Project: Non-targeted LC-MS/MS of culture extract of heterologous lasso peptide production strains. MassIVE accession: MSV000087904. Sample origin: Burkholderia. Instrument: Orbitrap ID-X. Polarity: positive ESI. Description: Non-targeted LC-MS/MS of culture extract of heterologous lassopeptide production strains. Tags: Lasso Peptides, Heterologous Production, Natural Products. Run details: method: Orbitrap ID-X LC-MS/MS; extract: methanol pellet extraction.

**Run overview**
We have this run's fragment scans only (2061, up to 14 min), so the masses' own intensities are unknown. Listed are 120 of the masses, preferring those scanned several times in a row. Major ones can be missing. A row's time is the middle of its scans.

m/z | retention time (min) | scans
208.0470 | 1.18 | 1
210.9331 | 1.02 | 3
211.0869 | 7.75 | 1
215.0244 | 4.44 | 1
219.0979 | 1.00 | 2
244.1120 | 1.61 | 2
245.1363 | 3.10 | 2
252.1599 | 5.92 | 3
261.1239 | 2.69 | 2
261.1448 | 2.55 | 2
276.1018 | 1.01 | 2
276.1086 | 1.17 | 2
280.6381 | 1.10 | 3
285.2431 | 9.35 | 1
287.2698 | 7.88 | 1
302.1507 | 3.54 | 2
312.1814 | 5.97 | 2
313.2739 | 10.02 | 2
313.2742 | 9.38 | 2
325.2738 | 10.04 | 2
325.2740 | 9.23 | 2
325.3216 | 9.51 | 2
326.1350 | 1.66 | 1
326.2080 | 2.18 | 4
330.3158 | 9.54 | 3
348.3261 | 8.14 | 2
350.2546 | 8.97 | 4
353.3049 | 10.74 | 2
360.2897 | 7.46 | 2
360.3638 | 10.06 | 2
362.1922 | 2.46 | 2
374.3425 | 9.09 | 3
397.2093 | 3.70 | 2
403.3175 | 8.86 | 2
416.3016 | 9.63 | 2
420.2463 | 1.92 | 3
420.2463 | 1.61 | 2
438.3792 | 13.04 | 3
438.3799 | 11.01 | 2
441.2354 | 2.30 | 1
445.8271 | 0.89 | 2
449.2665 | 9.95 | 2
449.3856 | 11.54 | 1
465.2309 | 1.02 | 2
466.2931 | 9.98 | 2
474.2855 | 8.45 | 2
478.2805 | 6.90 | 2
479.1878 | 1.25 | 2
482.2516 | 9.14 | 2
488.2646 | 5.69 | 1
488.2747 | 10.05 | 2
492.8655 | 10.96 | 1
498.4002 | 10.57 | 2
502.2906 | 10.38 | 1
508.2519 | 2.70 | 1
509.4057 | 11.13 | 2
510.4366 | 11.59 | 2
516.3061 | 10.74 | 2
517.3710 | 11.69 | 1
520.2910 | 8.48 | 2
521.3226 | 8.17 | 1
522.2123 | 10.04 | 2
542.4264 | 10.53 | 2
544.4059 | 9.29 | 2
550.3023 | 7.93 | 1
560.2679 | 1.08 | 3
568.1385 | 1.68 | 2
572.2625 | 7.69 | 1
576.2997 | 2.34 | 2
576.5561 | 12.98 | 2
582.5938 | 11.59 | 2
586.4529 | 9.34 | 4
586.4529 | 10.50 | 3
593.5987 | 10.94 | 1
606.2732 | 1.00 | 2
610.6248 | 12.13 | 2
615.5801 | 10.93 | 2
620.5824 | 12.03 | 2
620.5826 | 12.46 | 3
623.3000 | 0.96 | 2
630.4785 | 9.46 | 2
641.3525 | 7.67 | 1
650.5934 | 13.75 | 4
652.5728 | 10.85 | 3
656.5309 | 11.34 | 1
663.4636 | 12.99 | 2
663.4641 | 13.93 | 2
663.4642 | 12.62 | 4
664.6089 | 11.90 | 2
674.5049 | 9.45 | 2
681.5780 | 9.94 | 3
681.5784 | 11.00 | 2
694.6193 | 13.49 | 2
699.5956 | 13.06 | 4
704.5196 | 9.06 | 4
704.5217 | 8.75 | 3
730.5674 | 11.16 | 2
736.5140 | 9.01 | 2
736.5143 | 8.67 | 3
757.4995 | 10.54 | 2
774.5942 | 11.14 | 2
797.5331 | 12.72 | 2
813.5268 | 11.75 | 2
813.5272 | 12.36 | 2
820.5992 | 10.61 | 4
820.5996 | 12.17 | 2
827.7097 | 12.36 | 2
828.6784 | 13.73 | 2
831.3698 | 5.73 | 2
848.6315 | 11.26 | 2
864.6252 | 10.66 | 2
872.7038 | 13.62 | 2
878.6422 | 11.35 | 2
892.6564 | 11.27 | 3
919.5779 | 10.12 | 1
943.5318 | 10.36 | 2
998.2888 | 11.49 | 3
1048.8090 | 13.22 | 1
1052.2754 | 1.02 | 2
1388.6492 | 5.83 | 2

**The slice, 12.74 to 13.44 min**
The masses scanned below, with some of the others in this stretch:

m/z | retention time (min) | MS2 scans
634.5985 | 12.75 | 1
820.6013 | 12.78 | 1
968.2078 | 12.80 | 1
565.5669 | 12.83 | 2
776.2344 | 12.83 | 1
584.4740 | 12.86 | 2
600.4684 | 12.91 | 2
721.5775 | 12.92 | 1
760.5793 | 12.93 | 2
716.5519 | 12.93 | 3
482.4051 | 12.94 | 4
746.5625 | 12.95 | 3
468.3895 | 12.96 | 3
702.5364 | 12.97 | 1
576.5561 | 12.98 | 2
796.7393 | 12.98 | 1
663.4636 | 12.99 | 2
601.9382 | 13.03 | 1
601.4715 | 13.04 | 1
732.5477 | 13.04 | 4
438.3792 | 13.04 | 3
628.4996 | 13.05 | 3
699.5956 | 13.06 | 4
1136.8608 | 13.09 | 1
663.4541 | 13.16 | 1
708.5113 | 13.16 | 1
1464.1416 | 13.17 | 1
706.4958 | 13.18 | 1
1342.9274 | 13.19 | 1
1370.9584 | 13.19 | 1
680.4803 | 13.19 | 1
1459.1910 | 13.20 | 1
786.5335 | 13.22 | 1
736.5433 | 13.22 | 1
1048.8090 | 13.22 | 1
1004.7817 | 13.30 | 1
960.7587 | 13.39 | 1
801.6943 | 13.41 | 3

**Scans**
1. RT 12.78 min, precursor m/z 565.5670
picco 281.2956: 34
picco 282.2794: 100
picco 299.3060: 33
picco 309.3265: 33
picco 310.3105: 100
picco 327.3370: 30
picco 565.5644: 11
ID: Likely N-[2-(hexadecanoylamino)ethyl]octadecanamide, CCCCCCCCCCCCCCCCCC(=O)NCCNC(=O)CCCCCCCCCCCCCCC or a close isomer (C36H72N2O2, [M+H]+). Class: Fatty Acyls.
Peak assignments: 565.5644 = precursor; 327.3370 = C20H43N2O+; 310.3105 = C20H40NO+; 309.3265 = C20H41N2+; 299.3060 = C18H39N2O+; 282.2794 = C18H36NO+; 281.2956 = C18H37N2+

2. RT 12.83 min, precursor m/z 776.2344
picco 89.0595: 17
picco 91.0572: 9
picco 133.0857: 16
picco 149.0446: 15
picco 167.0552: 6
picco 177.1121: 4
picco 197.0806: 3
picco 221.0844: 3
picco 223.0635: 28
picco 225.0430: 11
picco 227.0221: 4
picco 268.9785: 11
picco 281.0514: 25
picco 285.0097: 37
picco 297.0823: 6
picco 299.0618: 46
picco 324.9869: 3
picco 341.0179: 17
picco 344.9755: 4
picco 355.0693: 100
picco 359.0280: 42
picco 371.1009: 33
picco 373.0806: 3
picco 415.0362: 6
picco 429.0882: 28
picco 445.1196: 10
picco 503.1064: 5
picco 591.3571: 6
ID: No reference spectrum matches. No formula scored well. Fragments with one fitting formula: 89.0595 C4H9O2+. Possible markers: 89.0595 (polyethylene glycol unit).

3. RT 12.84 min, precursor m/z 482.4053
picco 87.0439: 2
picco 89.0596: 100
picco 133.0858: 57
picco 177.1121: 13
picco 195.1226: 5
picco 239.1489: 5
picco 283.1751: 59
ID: Ion C25H56NO7+, likely [M+NH4]+ of C25H52O7; structure open. Class: Organooxygen compounds.
Peak assignments: 283.1751 = C12H27O7+; 239.1489 = C10H23O6+; 195.1226 = C8H19O5+
Chance of each structure for C25H52O7 [M+NH4]+: CCCCCCCCCCCCCOCCOCCOCCOCCOCCOCCO 27%; CCCCCCCCCCCC(C)OCCOCCOCCOCCOCCOCCO (in silico) 8%; something else 65%

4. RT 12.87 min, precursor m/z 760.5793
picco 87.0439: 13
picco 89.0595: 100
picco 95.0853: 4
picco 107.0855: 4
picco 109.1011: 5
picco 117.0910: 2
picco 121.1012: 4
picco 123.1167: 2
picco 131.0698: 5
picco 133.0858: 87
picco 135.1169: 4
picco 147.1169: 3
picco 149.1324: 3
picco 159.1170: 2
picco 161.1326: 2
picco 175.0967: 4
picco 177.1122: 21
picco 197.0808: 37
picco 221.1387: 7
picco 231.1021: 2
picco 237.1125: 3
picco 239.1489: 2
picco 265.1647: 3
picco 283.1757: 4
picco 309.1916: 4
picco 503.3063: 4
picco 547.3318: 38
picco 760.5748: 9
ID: Ion C38H82NO13+, likely [M+NH4]+ of C38H78O13; structure open.
Peak assignments: 760.5748 = precursor; 547.3318 = C24H51O13+; 221.1387 = C10H21O5+; 197.0808 = C10H13O4+; 177.1122 = C8H17O4+; 135.1169 = C10H15+; 131.0698 = C6H11O3+; 109.1011 = C8H13+; 95.0853 = C7H11+; 89.0595 = C4H9O2+; 87.0439 = C4H7O2+
Chance of each structure for C38H78O13 [M+NH4]+: CCCCCCCCCCCCCCOCCOCCOCCOCCOCCOCCOCCOCCOCCOCCOCCOCCO 36%; CCCCCCCCCCCCC(C)OCCOCCOCCOCCOCCOCCOCCOCCOCCOCCOCCOCCO (in silico) 3%; something else 61%

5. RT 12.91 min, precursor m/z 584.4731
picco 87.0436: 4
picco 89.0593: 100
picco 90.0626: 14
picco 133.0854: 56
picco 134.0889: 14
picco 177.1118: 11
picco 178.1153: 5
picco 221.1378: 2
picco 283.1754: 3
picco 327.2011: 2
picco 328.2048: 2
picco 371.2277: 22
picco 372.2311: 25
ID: Tentatively CCCCCCCCCCCCCCOCCOCCOCCOCCOCCOCCOCCOCCO or a related isomer (C30H62O9, [M+NH4]+). Class: Organooxygen compounds.
Peak assignments: 371.2277 = C16H35O9+; 177.1118 = C8H17O4+; 89.0593 = C4H9O2+; 87.0436 = C4H7O2+

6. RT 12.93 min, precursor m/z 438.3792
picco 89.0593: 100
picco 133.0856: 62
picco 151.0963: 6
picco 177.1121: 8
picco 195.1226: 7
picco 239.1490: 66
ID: Ion C23H52NO6+, likely [M+NH4]+ of C23H48O6; structure open. Class: Organooxygen compounds.
Peak assignments: 239.1490 = C10H23O6+; 195.1226 = C8H19O5+; 151.0963 = C6H15O4+
Chance of each structure for C23H48O6 [M+NH4]+: 2-[2-[2-[2-(2-tridecoxyethoxy)ethoxy]ethoxy]ethoxy]ethanol, CCCCCCCCCCCCCOCCOCCOCCOCCOCCO 20%; CCCCCCCCCCCC(C)OCCOCCOCCOCCOCCO (in silico) 11%; something else 69%

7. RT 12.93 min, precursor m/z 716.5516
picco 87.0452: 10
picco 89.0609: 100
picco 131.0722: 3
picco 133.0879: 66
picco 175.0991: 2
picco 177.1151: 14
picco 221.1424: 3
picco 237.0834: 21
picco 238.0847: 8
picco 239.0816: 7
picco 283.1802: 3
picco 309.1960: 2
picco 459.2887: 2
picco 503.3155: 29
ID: Tentative composition C36H78NO12+. A better scan would help confirm this.

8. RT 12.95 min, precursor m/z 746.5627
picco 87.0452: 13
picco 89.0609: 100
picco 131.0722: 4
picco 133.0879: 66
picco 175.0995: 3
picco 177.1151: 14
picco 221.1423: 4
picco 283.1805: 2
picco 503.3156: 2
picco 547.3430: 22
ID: Tentative composition C37H80NO13+.

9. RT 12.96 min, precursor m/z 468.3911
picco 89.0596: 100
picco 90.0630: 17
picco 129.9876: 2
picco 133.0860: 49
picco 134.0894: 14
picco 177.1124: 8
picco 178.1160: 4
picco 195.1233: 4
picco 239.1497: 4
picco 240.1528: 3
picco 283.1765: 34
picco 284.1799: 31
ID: Ion C24H54NO7+, likely [M+NH4]+ of C24H50O7; structure open. Class: Organooxygen compounds. A better scan would help confirm this.
Peak assignments: 195.1233 = C8H19O5+
Chance of each structure for C24H50O7 [M+NH4]+: Hexaethylene glycol monododecyl ether, CCCCCCCCCCCCOCCOCCOCCOCCOCCOCCO 27%; CCCCCCCCCCC(C)OCCOCCOCCOCCOCCOCCO (in silico) 3%; something else 70%

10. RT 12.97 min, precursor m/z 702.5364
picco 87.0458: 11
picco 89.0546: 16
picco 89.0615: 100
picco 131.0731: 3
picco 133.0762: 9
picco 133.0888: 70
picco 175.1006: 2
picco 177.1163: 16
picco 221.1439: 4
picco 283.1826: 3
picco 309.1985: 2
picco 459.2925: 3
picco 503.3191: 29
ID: Tentative composition C35H76NO12+. Much of the strong signal is not assigned to this ion.

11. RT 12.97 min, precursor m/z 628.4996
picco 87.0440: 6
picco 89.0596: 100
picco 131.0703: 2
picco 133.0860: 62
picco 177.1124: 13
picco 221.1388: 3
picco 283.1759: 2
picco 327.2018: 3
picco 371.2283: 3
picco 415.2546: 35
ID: Tentatively CCCCCCCCCCCCCCOCCOCCOCCOCCOCCOCCOCCOCCOCCO or a related isomer (C32H66O10, [M+NH4]+). Class: Organooxygen compounds.
Peak assignments: 415.2546 = C18H39O10+; 177.1124 = C8H17O4+; 89.0596 = C4H9O2+; 87.0440 = C4H7O2+

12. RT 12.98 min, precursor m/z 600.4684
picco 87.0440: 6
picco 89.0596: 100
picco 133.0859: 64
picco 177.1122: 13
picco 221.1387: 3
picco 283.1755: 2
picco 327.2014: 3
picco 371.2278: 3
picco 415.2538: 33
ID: Likely Polidocanol, CCCCCCCCCCCCOCCOCCOCCOCCOCCOCCOCCOCCOCCO or a close isomer (C30H62O10, [M+NH4]+). Class: Organooxygen compounds.
Peak assignments: 415.2538 = C18H39O10+; 177.1122 = C8H17O4+; 89.0596 = C4H9O2+; 87.0440 = C4H7O2+

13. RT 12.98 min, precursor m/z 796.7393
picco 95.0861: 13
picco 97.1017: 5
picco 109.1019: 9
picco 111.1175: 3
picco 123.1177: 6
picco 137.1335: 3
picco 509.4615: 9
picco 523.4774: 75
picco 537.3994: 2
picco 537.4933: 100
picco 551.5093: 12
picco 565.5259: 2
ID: Tentative composition C49H98NO6+. This ion alone may not settle the call.

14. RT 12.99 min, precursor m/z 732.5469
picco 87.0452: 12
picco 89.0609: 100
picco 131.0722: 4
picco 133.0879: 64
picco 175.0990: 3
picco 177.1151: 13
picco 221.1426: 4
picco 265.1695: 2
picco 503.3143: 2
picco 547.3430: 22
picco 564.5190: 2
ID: Tentative composition C36H78NO13+. A better scan would help confirm this.

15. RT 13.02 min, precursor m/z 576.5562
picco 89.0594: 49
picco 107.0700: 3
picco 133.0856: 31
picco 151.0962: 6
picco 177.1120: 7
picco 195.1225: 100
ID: Ion C34H74NO5+, likely [M+NH4]+ of C34H70O5; structure open.
Peak assignments: 195.1225 = C8H19O5+; 151.0962 = C6H15O4+
Chance of each structure for C34H70O5 [M+NH4]+: CCCCCCCCCCCCCCCCCCCCCCCCCCOCCOCCOCCOCCO (in silico) 17%; CCCCCCCCCCCCCOCCOCCOCCOCCOCCCCCCCCCCCCC 7%; something else 76%

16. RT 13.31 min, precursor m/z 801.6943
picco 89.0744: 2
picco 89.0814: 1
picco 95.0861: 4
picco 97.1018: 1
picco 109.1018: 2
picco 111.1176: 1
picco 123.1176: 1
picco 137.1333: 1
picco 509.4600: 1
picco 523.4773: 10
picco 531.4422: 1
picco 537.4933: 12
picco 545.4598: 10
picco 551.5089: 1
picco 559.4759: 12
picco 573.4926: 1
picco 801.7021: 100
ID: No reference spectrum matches. No formula scored well. Fragments with one fitting formula: 97.1018 C7H13+, 95.0861 C7H11+.

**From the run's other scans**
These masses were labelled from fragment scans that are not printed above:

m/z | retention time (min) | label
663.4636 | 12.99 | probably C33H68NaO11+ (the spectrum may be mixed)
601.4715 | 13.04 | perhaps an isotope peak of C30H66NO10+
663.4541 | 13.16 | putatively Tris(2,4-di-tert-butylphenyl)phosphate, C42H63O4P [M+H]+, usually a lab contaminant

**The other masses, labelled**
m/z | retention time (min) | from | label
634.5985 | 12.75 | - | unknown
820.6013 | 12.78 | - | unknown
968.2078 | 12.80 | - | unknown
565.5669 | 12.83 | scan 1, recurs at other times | likely N-[2-(hexadecanoylamino)ethyl]octadecanamide or an isomer, C36H72N2O2 [M+H]+, usually a lab contaminant (perhaps background, or a peak's tail)
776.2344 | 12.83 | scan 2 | unknown
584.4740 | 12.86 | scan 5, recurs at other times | tentatively CCCCCCCCCCCCCCOCCOCCOCCOCCOCCOCCOCCOCCO or an isomer, C30H62O9 [M+NH4]+, usually a lab contaminant (perhaps background, or a peak's tail)
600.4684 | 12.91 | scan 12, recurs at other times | likely Polidocanol or an isomer, C30H62O10 [M+NH4]+, usually a lab contaminant (perhaps background, or a peak's tail)
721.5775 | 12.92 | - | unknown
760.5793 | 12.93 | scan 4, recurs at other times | probably C38H78O13 [M+NH4]+ (perhaps background, or a peak's tail)
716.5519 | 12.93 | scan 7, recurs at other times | tentatively C36H78NO12+ (perhaps background, or a peak's tail)
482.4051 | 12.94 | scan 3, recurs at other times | probably C25H52O7 [M+NH4]+ (perhaps background, or a peak's tail)
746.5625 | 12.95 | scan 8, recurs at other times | tentatively C37H80NO13+ (perhaps background, or a peak's tail)
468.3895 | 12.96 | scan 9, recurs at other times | probably C24H50O7 [M+NH4]+ (perhaps background, or a peak's tail)
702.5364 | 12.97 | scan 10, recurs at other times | tentatively C35H76NO12+ (the spectrum may be mixed) (perhaps background, or a peak's tail)
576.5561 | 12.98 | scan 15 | probably C34H70O5 [M+NH4]+
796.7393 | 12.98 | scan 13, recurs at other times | tentatively C49H98NO6+ (perhaps background, or a peak's tail)
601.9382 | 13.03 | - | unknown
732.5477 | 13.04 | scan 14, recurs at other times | tentatively C36H78NO13+ (perhaps background, or a peak's tail)
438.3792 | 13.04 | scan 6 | probably C23H48O6 [M+NH4]+
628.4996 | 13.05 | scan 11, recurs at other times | tentatively CCCCCCCCCCCCCCOCCOCCOCCOCCOCCOCCOCCOCCOCCO or an isomer, C32H66O10 [M+NH4]+, usually a lab contaminant (perhaps background, or a peak's tail)
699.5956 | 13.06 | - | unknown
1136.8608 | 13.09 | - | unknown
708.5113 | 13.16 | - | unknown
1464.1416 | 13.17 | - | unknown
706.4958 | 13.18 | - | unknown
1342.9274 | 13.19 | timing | probably [2M+NH4]+ of the molecule that gives 663.4541 (putatively Tris(2,4-di-tert-butylphenyl)phosphate), usually a lab contaminant
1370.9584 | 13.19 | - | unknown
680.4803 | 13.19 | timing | probably [M+NH4]+ of the molecule that gives 663.4541 (putatively Tris(2,4-di-tert-butylphenyl)phosphate), usually a lab contaminant
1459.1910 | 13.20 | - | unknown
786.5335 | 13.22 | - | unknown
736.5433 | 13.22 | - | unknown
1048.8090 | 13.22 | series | probably a PEG-type polymer or detergent, in a series with steps of C2H4O
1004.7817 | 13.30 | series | probably a PEG-type polymer or detergent, in a series with steps of C2H4O
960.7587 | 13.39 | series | probably a PEG-type polymer or detergent, in a series with steps of C2H4O
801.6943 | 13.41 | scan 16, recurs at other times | unknown (perhaps background, or a peak's tail)

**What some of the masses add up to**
- At 13.16 min, 3 masses probably come from one molecule, putatively Tris(2,4-di-tert-butylphenyl)phosphate (C42H63O4P), usually a lab contaminant: 663.4541 [M+H]+, 680.4803 [M+NH4]+ and 1342.9274 [2M+NH4]+.